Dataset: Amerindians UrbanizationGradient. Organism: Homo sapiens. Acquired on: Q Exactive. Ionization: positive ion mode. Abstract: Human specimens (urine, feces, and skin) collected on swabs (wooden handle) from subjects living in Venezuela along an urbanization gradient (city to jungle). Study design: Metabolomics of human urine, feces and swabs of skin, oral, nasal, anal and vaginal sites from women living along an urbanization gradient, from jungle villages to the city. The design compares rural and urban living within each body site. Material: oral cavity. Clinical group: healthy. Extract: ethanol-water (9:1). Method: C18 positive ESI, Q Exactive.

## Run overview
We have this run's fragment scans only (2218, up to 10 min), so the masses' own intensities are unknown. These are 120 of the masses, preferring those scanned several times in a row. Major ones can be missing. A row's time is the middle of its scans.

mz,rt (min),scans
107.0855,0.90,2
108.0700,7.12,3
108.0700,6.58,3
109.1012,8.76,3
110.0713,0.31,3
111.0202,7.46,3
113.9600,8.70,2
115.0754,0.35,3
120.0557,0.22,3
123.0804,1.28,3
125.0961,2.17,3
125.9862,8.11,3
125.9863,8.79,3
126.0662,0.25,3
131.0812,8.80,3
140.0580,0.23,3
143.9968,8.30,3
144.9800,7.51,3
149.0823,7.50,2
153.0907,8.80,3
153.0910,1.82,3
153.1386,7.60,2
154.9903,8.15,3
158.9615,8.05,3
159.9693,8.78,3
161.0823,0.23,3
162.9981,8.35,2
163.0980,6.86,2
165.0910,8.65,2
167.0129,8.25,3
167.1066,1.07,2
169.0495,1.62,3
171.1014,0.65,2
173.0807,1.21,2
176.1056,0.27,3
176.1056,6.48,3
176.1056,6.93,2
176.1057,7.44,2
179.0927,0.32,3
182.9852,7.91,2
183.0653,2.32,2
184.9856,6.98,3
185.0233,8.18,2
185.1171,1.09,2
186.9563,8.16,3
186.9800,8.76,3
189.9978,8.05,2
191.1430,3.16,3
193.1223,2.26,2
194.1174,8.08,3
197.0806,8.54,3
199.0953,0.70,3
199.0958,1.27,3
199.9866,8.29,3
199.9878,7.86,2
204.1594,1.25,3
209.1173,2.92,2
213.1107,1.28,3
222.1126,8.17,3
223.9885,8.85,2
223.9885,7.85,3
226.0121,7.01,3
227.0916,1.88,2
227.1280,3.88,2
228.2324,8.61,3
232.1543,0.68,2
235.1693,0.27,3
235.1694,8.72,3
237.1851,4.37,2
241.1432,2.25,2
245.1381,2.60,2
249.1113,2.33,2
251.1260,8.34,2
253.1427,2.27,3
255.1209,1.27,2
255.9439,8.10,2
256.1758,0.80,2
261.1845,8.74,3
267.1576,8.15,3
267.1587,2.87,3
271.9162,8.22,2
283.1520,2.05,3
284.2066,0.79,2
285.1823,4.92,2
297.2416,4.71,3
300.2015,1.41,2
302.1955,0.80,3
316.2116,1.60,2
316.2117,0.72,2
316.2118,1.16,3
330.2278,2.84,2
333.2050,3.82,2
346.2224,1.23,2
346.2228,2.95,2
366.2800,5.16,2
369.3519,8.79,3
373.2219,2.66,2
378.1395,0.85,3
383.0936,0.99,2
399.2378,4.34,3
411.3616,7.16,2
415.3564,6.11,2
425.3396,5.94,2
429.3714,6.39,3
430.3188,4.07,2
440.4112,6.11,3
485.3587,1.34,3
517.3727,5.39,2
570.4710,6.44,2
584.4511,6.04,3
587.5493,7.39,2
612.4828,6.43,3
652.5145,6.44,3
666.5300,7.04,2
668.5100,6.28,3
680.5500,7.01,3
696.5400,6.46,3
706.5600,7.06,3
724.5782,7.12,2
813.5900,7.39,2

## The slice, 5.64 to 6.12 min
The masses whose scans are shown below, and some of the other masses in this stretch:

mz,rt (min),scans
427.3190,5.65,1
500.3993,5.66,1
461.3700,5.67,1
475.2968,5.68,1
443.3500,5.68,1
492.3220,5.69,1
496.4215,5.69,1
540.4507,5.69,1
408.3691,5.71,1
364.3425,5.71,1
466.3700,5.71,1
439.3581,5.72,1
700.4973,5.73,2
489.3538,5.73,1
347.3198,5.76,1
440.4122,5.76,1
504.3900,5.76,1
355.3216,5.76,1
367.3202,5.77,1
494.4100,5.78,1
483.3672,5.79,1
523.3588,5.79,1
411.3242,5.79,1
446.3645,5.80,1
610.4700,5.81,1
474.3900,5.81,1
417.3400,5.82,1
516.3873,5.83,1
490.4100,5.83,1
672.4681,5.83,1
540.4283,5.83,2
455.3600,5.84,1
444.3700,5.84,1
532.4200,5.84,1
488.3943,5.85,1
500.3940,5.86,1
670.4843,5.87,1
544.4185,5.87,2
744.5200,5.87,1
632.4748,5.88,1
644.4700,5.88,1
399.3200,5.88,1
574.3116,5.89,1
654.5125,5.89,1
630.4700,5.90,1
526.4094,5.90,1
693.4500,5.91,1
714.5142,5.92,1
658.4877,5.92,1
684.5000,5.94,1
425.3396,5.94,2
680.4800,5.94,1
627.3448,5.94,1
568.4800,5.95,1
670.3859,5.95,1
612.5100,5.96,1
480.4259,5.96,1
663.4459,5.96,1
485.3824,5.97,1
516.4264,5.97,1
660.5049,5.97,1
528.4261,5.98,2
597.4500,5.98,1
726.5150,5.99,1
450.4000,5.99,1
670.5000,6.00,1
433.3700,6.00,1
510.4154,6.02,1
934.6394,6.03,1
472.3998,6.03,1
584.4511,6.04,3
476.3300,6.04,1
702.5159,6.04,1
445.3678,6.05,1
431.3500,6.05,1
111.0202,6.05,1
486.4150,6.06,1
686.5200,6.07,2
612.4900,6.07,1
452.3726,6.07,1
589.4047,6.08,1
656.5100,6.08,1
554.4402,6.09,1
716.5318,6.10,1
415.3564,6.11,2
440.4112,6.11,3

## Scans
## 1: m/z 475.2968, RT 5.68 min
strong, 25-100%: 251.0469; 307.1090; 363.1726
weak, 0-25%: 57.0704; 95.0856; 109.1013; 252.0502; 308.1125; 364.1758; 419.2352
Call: Tentatively bis(2,4-ditert-butylphenyl) hydrogen phosphate, CC(C)(C)c1ccc(OP(=O)(O)Oc2ccc(C(C)(C)C)cc2C(C)(C)C)c(C(C)(C)C)c1 (C28H43O4P, [M+H]+). Estimated probability 0.58. Likely class: Organic phosphoric acids and derivatives.
Chance of each structure for C28H43O4P [M+H]+: bis(2,4-ditert-butylphenyl) hydrogen phosphate, CC(C)(C)c1ccc(OP(=O)(O)Oc2ccc(C(C)(C)C)cc2C(C)(C)C)c(C(C)(C)C)c1, p=0.58 | not listed, p=0.42
Peak assignments: 419.2352: C24H36O4P+ (C4H8 lost) | 363.1726: C20H28O4P+ | 307.1090: C16H20O4P+ | 251.0469: C12H12O4P+ | 57.0704: C4H9+

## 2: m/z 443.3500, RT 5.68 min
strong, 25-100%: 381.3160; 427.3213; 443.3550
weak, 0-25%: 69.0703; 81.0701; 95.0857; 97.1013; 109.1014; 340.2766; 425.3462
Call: Ion formula C29H47O3+; adduct and structure open. Estimated probability 0.95. Likely class: Steroids and steroid derivatives. A better scan would help confirm this.
Peak assignments: 443.3550: C29H47O3+ (precursor) | 427.3213: C28H43O3+ (CH4 lost) | 381.3160: C27H41O+ (C2H6O2 lost) | 340.2766: C24H36O+• | 109.1014: C8H13+ | 97.1013: C7H13+ | 95.0857: C7H11+ | 81.0701: C6H9+ | 69.0703: C5H9+

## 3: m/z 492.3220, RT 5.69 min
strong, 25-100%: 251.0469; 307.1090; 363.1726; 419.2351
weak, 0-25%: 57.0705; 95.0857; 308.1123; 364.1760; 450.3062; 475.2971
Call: Elutes with scan 1, and the two masses fit one molecule, C28H43O4P, as [M+H]+ there and [M+NH4]+ here. Tentatively bis(2,4-ditert-butylphenyl) hydrogen phosphate, CC(C)(C)c1ccc(OP(=O)(O)Oc2ccc(C(C)(C)C)cc2C(C)(C)C)c(C(C)(C)C)c1 (C28H43O4P, [M+NH4]+). Estimated probability 0.63.
Chance of each structure for C28H43O4P [M+NH4]+: bis(2,4-ditert-butylphenyl) hydrogen phosphate, CC(C)(C)c1ccc(OP(=O)(O)Oc2ccc(C(C)(C)C)cc2C(C)(C)C)c(C(C)(C)C)c1, p=0.63 | bis(2,6-ditert-butylphenyl) hydrogen phosphate, CC(C)(C)c1cccc(C(C)(C)C)c1OP(=O)(O)Oc1c(C(C)(C)C)cccc1C(C)(C)C, p=0.04 | bis(3,5-ditert-butylphenyl) hydrogen phosphate, CC(C)(C)c1cc(OP(=O)(O)Oc2cc(C(C)(C)C)cc(C(C)(C)C)c2)cc(C(C)(C)C)c1, p=0.03 | not listed, p=0.30
Peak assignments: 475.2971: C28H44O4P+ (NH3 lost) | 419.2351: C24H36O4P+ (C4H11N lost) | 363.1726: C20H28O4P+ | 307.1090: C16H20O4P+ | 251.0469: C12H12O4P+ | 57.0705: C4H9+

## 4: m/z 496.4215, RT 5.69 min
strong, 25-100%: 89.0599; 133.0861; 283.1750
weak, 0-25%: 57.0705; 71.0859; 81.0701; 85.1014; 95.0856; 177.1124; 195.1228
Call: Ion C26H58NO7+, likely [M+NH4]+ of C26H54O7; structure open. Estimated probability 0.88.
Peak assignments: 283.1750: C12H27O7+ | 85.1014: C6H13+ | 71.0859: C5H11+ | 57.0705: C4H9+

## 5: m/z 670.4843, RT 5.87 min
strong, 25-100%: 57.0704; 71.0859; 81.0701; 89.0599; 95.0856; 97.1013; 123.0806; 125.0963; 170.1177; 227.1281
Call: Small ions: 97.1013 C7H13+, 95.0856 C7H11+, 89.0599 C4H9O2+, 81.0701 C6H9+, 71.0859 C5H11+, 57.0704 C4H9+. Commonly read as 89.0599 (polyethylene glycol unit), though other structures fit. Ranked ion formulas (unconfirmed): C44H64NO4+ 0.21. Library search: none.

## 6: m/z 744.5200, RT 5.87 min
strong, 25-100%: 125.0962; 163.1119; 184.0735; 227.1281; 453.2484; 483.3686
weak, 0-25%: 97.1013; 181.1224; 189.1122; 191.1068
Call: Small ions: 163.1119 C11H15O+, 97.1013 C7H13+. Ranked ion formulas (unconfirmed): C40H75NO9P+ 0.23. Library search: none.

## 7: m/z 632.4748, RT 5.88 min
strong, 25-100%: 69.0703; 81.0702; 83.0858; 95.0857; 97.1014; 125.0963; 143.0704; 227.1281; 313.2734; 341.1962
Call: Tentative composition C34H66NO9+.
Peak assignments: 341.1962: C18H29O6+ | 313.2734: C19H37O3+ | 227.1281: C12H19O4+ | 143.0704: C7H11O3+ | 97.1014: C7H13+ | 95.0857: C7H11+ | 83.0858: C6H11+ | 81.0702: C6H9+ | 69.0703: C5H9+

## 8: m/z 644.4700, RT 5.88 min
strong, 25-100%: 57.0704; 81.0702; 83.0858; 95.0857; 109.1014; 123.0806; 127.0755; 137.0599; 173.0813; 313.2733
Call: Ion C35H66NO9+, likely [M+NH4]+ of C35H62O9; structure open. Estimated probability 0.78.
Peak assignments: 313.2733: C19H37O3+ | 173.0813: C8H13O4+ | 137.0599: C8H9O2+ | 127.0755: C7H11O2+ | 109.1014: C8H13+ | 95.0857: C7H11+ | 83.0858: C6H11+ | 81.0702: C6H9+ | 57.0704: C4H9+

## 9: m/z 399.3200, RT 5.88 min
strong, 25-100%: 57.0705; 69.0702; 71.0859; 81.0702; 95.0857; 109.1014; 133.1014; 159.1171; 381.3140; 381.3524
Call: Small ions: 159.1171 C12H15+, 109.1014 C8H13+, 95.0857 C7H11+, 81.0702 C6H9+, 71.0859 C5H11+, 69.0702 C5H9+, 57.0705 C4H9+. No formula scored well. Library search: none.

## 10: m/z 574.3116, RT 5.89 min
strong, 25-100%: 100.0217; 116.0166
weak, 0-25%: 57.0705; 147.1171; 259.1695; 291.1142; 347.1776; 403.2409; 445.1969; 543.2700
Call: Neutral losses: CH5N to 543.2700. Small ions: 147.1171 C11H15+, 57.0705 C4H9+. No formula scored well. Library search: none.

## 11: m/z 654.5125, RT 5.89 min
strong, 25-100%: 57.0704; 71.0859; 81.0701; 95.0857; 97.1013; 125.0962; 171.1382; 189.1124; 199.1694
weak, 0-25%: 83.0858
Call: Tentative composition C34H72NO10+. A better scan would help confirm this. Estimated probability 0.70.
Chance of each structure for C34H68O10 [M+NH4]+: CCCCCCCCCCCCCCCCCC(=O)OCCOCCOCCOCCOCCOCCOCCOCCO, p=0.31 | not listed, p=0.69
Peak assignments: 199.1694: C12H23O2+ | 189.1124: C9H17O4+ | 171.1382: C10H19O2+ | 97.1013: C7H13+ | 95.0857: C7H11+ | 83.0858: C6H11+ | 81.0701: C6H9+ | 71.0859: C5H11+ | 57.0704: C4H9+

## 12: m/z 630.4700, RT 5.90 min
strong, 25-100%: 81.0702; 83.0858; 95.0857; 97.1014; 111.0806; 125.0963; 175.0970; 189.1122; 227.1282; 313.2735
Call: Small ions: 111.0806 C7H11O+, 97.1014 C7H13+, 95.0857 C7H11+, 83.0858 C6H11+, 81.0702 C6H9+. Ranked ion formulas (unconfirmed): C38H64NO6+ 0.21; C33H64N3O8+ 0.08. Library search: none.

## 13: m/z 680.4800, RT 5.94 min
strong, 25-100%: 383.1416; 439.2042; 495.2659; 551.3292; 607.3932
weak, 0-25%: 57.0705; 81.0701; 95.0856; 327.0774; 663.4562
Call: Tentatively Tris(2,4-di-tert-butylphenyl)phosphate, CC(C)(C)c1ccc(OP(=O)(Oc2ccc(C(C)(C)C)cc2C(C)(C)C)Oc2ccc(C(C)(C)C)cc2C(C)(C)C)c(C(C)(C)C)c1 or a related isomer (C42H63O4P, [M+NH4]+). Estimated probability 0.70.
Chance of each structure for C42H63O4P [M+NH4]+: Tris(2,4-di-tert-butylphenyl)phosphate, CC(C)(C)c1ccc(OP(=O)(Oc2ccc(C(C)(C)C)cc2C(C)(C)C)Oc2ccc(C(C)(C)C)cc2C(C)(C)C)c(C(C)(C)C)c1, p=0.43 | not listed, p=0.57
Peak assignments: 663.4562: C42H64O4P+ (NH3 lost) | 607.3932: C38H56O4P+ (C4H11N lost) | 551.3292: C34H48O4P+ | 495.2659: C30H40O4P+ | 439.2042: C26H32O4P+ | 383.1416: C22H24O4P+ | 327.0774: C18H16O4P+ | 95.0856: C7H11+ | 81.0701: C6H9+ | 57.0705: C4H9+

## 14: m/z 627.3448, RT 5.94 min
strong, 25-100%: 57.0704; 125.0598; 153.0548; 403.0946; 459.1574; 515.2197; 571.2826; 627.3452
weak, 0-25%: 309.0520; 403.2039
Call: Ion C36H52O7P+, likely [M+H]+ of C36H51O7P; structure open. Estimated probability 0.79.
Peak assignments: 627.3452: C36H52O7P+ (precursor) | 571.2826: C32H44O7P+ (C4H8 lost) | 515.2197: C28H36O7P+ | 459.1574: C24H28O7P+ | 403.2039: C23H32O4P+ | 403.0946: C20H20O7P+ | 309.0520: C14H14O6P+ | 153.0548: C8H9O3+ | 125.0598: C7H9O2+ | 57.0704: C4H9+

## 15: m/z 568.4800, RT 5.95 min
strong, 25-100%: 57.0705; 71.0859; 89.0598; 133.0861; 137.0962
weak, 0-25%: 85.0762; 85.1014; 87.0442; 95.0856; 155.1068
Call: Tentatively CCCCCCCCCCCCCCCCOCCOCCOCCOCCOCCOCCOCCO or a related isomer (C30H62O8, [M+NH4]+). Estimated probability 0.54.
Peak assignments: 155.1068: C9H15O2+ | 137.0962: C9H13O+ | 95.0856: C7H11+ | 87.0442: C4H7O2+ | 85.1014: C6H13+ | 71.0859: C5H11+ | 57.0705: C4H9+

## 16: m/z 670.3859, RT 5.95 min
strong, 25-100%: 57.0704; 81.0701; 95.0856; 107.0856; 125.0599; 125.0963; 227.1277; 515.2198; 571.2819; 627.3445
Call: Small ions: 125.0599 C7H9O2+, 107.0856 C8H11+, 95.0856 C7H11+, 81.0701 C6H9+, 57.0704 C4H9+. Ranked ion formulas (unconfirmed): C38H57NO7P+ 0.11. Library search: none.

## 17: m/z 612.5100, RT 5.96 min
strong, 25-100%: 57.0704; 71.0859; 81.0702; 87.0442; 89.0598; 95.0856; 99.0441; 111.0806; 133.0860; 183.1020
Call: Small ions: 111.0806 C7H11O+, 99.0441 C5H7O2+, 95.0856 C7H11+, 89.0598 C4H9O2+, 87.0442 C4H7O2+, 81.0702 C6H9+, 71.0859 C5H11+, 57.0704 C4H9+. Commonly read as 89.0598 (polyethylene glycol unit), though other structures fit. No formula scored well. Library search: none.

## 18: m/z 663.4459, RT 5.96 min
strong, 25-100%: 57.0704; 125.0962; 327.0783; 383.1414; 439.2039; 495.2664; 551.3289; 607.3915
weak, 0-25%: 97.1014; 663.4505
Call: Ion formula C36H64NaO9+; adduct and structure open. This ion alone may not settle the call. Some main peaks are unassigned, so the spectrum may be mixed.

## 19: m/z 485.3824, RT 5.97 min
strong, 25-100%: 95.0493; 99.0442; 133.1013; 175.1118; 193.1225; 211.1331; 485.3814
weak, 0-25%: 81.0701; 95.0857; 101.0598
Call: Ion C26H54NaO6+, likely [M+Na]+ of C26H54O6; structure open. This ion alone may not settle the call. Estimated probability 0.85.
Peak assignments: 485.3814: C26H54NaO6+ (precursor) | 211.1331: C12H19O3+ | 193.1225: C12H17O2+ | 175.1118: C12H15O+ | 101.0598: C5H9O2+ | 99.0442: C5H7O2+ | 95.0857: C7H11+ | 95.0493: C6H7O+ | 81.0701: C6H9+

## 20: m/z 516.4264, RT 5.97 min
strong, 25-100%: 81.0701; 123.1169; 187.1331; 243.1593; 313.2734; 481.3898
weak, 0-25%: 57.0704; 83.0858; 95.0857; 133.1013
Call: Tentative composition C29H58NO6+.
Peak assignments: 481.3898: C29H53O5+ (H2O + NH3 lost) | 313.2734: C19H37O3+ | 243.1593: C13H23O4+ | 187.1331: C10H19O3+ | 123.1169: C9H15+ | 95.0857: C7H11+ | 83.0858: C6H11+ | 81.0701: C6H9+ | 57.0704: C4H9+

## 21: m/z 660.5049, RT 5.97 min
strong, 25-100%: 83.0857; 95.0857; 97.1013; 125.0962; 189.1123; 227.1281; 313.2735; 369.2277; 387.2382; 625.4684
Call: Tentative composition C36H70NO9+.
Peak assignments: 625.4684: C36H65O8+ (H2O + NH3 lost) | 387.2382: C20H35O7+ | 313.2735: C19H37O3+ | 227.1281: C12H19O4+ | 189.1123: C9H17O4+ | 97.1013: C7H13+ | 95.0857: C7H11+ | 83.0857: C6H11+

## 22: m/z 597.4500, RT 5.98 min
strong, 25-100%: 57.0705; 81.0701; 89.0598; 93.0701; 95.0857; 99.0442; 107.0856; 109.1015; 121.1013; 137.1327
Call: Tentative composition C38H61O5+. This ion alone may not settle the call. Estimated probability 0.87.
Peak assignments: 137.1327: C10H17+ | 109.1015: C8H13+ | 107.0856: C8H11+ | 99.0442: C5H7O2+ | 95.0857: C7H11+ | 93.0701: C7H9+ | 81.0701: C6H9+ | 57.0705: C4H9+

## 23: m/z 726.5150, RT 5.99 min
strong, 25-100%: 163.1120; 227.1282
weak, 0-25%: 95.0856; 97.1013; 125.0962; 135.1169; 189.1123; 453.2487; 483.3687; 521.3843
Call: Ion C40H72NO10+, likely [M+NH4]+ of C40H68O10; structure open. Estimated probability 0.81.
Peak assignments: 521.3843: C31H53O6+ | 483.3687: C28H51O6+ | 453.2487: C24H37O8+ | 227.1282: C12H19O4+ | 189.1123: C9H17O4+ | 163.1120: C11H15O+ | 135.1169: C10H15+ | 97.1013: C7H13+ | 95.0856: C7H11+

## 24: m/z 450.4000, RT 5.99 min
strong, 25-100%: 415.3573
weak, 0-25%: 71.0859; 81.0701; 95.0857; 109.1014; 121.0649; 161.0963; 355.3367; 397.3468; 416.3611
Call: Small ions: 121.0649 C8H9O+, 109.1014 C8H13+, 95.0857 C7H11+, 81.0701 C6H9+, 71.0859 C5H11+. No formula scored well. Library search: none.

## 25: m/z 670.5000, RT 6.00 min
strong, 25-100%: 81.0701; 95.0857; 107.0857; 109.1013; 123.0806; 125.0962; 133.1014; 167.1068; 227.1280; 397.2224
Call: Small ions: 109.1013 C8H13+, 107.0857 C8H11+, 95.0857 C7H11+, 81.0701 C6H9+. Ranked ion formulas (unconfirmed): C34H73NO9P+ 0.10. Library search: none.

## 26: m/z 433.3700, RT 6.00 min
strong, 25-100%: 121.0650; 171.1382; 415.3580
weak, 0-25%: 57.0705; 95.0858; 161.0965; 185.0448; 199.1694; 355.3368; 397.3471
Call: Tentative composition C28H49O3+. This ion alone may not settle the call. Estimated probability 0.52.
Peak assignments: 415.3580: C28H47O2+ (H2O lost) | 397.3471: C28H45O+ (2 H2O lost) | 355.3368: C26H43+ (C2H6O3 lost) | 199.1694: C12H23O2+ | 171.1382: C10H19O2+ | 161.0965: C11H13O+ | 121.0650: C8H9O+ | 95.0858: C7H11+ | 57.0705: C4H9+

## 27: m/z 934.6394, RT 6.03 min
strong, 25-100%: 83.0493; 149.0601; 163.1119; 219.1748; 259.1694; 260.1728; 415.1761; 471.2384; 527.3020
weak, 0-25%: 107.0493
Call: [M+NH4]+ of C56H84O10, probably CC(C)(C)c1cc(CCC(=O)OCC(CO)(COC(=O)CCc2cc(C(C)(C)C)c(O)c(C(C)(C)C)c2)COC(=O)CCc2cc(C(C)(C)C)c(O)c(C(C)(C)C)c2)cc(C(C)(C)C)c1O. Estimated probability 0.71.
Chance of each structure for C56H84O10 [M+NH4]+: CC(C)(C)c1cc(CCC(=O)OCC(CO)(COC(=O)CCc2cc(C(C)(C)C)c(O)c(C(C)(C)C)c2)COC(=O)CCc2cc(C(C)(C)C)c(O)c(C(C)(C)C)c2)cc(C(C)(C)C)c1O, p=0.71 | not listed, p=0.29
Peak assignments: 527.3020: C31H43O7+ | 471.2384: C27H35O7+ | 415.1761: C23H27O7+ | 259.1694: C17H23O2+ | 219.1748: C15H23O+ | 163.1119: C11H15O+ | 149.0601: C9H9O2+ | 107.0493: C7H7O+ hydroxybenzyl | 83.0493: C5H7O+

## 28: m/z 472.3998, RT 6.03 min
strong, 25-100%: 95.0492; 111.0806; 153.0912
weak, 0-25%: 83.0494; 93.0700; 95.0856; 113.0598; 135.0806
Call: Ion C27H54NO5+, likely [M+NH4]+ of C27H50O5; structure open. A better scan would help confirm this. Estimated probability 0.74.
Peak assignments: 153.0912: C9H13O2+ | 113.0598: C6H9O2+ | 111.0806: C7H11O+ | 95.0492: C6H7O+ | 93.0700: C7H9+

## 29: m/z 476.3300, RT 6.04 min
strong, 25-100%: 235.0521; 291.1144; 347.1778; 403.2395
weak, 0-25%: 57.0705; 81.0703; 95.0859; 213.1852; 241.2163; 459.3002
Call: Tentatively bis(2,4-ditert-butylphenyl) hydrogen phosphite, CC(C)(C)c1ccc(OP(O)Oc2ccc(C(C)(C)C)cc2C(C)(C)C)c(C(C)(C)C)c1 (C28H43O3P, [M+NH4]+). Estimated probability 0.52. Likely class: Benzene and substituted derivatives.
Chance of each structure for C28H43O3P [M+NH4]+: bis(2,4-ditert-butylphenyl) hydrogen phosphite, CC(C)(C)c1ccc(OP(O)Oc2ccc(C(C)(C)C)cc2C(C)(C)C)c(C(C)(C)C)c1, p=0.52 | not listed, p=0.48
Peak assignments: 459.3002: C28H44O3P+ (NH3 lost) | 403.2395: C24H36O3P+ (C4H11N lost) | 347.1778: C20H28O3P+ | 291.1144: C16H20O3P+ | 235.0521: C12H12O3P+ | 95.0859: C7H11+ | 81.0703: C6H9+ | 57.0705: C4H9+

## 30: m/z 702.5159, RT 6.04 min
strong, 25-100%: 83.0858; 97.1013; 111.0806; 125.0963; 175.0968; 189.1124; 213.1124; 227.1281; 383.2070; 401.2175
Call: Tentative composition C38H72NO10+.
Peak assignments: 401.2175: C20H33O8+ | 383.2070: C20H31O7+ | 227.1281: C12H19O4+ | 213.1124: C11H17O4+ | 189.1124: C9H17O4+ | 175.0968: C8H15O4+ | 111.0806: C7H11O+ | 97.1013: C7H13+ | 83.0858: C6H11+

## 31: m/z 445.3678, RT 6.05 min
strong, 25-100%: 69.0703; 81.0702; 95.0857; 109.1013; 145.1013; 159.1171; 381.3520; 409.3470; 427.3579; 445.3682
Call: Tentative composition C27H50NaO3+. This ion alone may not settle the call. Estimated probability 0.77.
Peak assignments: 445.3682: C27H50NaO3+ (precursor) | 159.1171: C12H15+ | 145.1013: C11H13+ | 109.1013: C8H13+ | 95.0857: C7H11+ | 81.0702: C6H9+ | 69.0703: C5H9+

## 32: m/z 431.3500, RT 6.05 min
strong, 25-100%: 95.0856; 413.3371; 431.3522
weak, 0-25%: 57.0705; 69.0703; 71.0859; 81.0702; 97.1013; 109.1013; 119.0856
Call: Ion formula C28H47O3+; adduct and structure open. Estimated probability 0.99. Likely class: Steroids and steroid derivatives.
Peak assignments: 431.3522: C28H47O3+ (precursor) | 119.0856: C9H11+ | 109.1013: C8H13+ | 97.1013: C7H13+ | 95.0856: C7H11+ | 81.0702: C6H9+ | 71.0859: C5H11+ | 69.0703: C5H9+ | 57.0705: C4H9+

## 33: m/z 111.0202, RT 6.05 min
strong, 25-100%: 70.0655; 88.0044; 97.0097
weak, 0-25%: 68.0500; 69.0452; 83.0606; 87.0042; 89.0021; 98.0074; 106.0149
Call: No formula scored well. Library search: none.

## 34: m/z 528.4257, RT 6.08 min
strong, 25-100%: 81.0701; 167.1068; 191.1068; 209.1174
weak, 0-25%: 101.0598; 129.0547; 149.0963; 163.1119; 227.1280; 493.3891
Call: Ion formula C30H58NO6+; adduct and structure open. Estimated probability 0.98.
Peak assignments: 493.3891: C30H53O5+ (H2O + NH3 lost) | 227.1280: C12H19O4+ | 209.1174: C12H17O3+ | 191.1068: C12H15O2+ | 167.1068: C10H15O2+ | 163.1119: C11H15O+ | 149.0963: C10H13O+ | 129.0547: C6H9O3+ | 101.0598: C5H9O2+ | 81.0701: C6H9+

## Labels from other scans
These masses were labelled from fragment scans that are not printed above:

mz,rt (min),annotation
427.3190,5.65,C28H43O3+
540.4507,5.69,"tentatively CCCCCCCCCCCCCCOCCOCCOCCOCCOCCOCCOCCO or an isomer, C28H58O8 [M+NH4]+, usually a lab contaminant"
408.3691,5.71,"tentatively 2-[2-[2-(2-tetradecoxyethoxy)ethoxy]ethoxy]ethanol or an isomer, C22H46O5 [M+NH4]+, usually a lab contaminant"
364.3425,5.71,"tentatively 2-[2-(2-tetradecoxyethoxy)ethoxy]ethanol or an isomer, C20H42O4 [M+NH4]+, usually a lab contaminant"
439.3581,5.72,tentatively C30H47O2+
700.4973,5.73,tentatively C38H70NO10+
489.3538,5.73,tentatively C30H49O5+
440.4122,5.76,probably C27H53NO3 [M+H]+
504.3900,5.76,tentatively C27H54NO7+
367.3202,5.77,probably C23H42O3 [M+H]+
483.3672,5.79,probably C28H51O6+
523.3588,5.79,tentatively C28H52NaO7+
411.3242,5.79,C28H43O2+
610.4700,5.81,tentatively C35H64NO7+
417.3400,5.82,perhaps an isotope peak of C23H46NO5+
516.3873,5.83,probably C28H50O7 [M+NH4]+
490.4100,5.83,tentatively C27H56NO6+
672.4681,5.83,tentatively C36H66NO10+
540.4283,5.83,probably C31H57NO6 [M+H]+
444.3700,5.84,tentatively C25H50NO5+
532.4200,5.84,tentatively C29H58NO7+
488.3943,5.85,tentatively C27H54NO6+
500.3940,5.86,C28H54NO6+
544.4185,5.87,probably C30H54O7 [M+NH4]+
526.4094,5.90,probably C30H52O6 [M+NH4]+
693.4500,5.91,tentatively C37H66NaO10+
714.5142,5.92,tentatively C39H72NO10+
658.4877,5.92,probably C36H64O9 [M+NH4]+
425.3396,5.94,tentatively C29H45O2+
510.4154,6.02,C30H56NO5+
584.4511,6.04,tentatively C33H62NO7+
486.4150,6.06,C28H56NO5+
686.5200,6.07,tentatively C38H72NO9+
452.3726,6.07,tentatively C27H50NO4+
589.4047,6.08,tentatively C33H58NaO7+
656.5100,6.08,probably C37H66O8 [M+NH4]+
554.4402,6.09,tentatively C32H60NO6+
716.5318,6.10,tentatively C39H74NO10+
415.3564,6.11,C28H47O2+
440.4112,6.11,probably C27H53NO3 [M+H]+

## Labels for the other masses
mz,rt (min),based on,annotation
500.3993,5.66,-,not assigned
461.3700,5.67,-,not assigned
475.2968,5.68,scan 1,"tentatively bis(2,4-ditert-butylphenyl) hydrogen phosphate, C28H43O4P [M+H]+, usually a lab contaminant"
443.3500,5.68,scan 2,probably C29H47O3+
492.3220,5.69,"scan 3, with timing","probably [M+NH4]+ of the molecule that gives 475.2968 (C28H43O4P), usually a lab contaminant"
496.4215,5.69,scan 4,probably C26H54O7 [M+NH4]+
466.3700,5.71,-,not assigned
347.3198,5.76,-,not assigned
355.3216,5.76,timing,"probably [M+H-2H2O]+ of the molecule that gives 408.3691 (C22H46O5), usually a lab contaminant"
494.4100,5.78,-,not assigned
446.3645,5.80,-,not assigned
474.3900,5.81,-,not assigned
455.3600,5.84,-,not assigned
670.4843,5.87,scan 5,not assigned
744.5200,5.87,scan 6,not assigned
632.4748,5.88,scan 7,tentatively C34H66NO9+
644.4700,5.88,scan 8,probably C35H62O9 [M+NH4]+
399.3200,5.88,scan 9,not assigned
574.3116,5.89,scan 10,not assigned
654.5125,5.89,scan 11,tentatively C34H72NO10+
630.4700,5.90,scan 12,not assigned
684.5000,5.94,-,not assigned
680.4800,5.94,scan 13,"tentatively Tris(2,4-di-tert-butylphenyl)phosphate or an isomer, C42H63O4P [M+NH4]+, usually a lab contaminant"
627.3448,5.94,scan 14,probably C36H51O7P [M+H]+
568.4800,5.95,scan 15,"tentatively CCCCCCCCCCCCCCCCOCCOCCOCCOCCOCCOCCOCCO or an isomer, C30H62O8 [M+NH4]+, usually a lab contaminant"
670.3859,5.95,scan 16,not assigned
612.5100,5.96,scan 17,not assigned
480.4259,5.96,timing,probably [M+NH4]+ of the molecule that gives 485.3824 (C26H54O6)
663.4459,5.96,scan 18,probably C36H64NaO9+ (the spectrum may be mixed)
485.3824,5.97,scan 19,probably C26H54O6 [M+Na]+
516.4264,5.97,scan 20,tentatively C29H58NO6+
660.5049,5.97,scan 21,tentatively C36H70NO9+
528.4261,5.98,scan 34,C30H58NO6+
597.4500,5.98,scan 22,tentatively C38H61O5+
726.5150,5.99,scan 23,probably C40H68O10 [M+NH4]+
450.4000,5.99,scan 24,not assigned
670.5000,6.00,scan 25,not assigned
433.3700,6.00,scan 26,tentatively C28H49O3+
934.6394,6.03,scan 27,"likely CC(C)(C)c1cc(CCC(=O)OCC(CO)(COC(=O)CCc2cc(C(C)(C)C)c(O)c(C(C)(C)C)c2)COC(=O)CCc2cc(C(C)(C)C)c(O)c(C(C)(C)C)c2)cc(C(C)(C)C)c1O, C56H84O10 [M+NH4]+, usually a lab contaminant"
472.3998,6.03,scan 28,probably C27H50O5 [M+NH4]+
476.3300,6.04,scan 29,"tentatively bis(2,4-ditert-butylphenyl) hydrogen phosphite, C28H43O3P [M+NH4]+, usually a lab contaminant"
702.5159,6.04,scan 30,tentatively C38H72NO10+
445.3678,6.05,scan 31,tentatively C27H50NaO3+
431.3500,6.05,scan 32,C28H47O3+
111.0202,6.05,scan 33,not assigned
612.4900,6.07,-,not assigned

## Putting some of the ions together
- At 5.68 min, 2 masses probably come from one molecule, tentatively bis(2,4-ditert-butylphenyl) hydrogen phosphate (C28H43O4P), usually a lab contaminant: 475.2968 [M+H]+ and 492.3220 [M+NH4]+.
- At 5.71 min, 2 masses probably come from one molecule, tentatively 2-[2-[2-(2-tetradecoxyethoxy)ethoxy]ethoxy]ethanol or an isomer (C22H46O5), usually a lab contaminant: 408.3691 [M+NH4]+ and 355.3216 [M+H-2H2O]+.
- At 5.97 min, 2 masses probably come from one molecule, C26H54O6: 485.3824 [M+Na]+ and 480.4259 [M+NH4]+.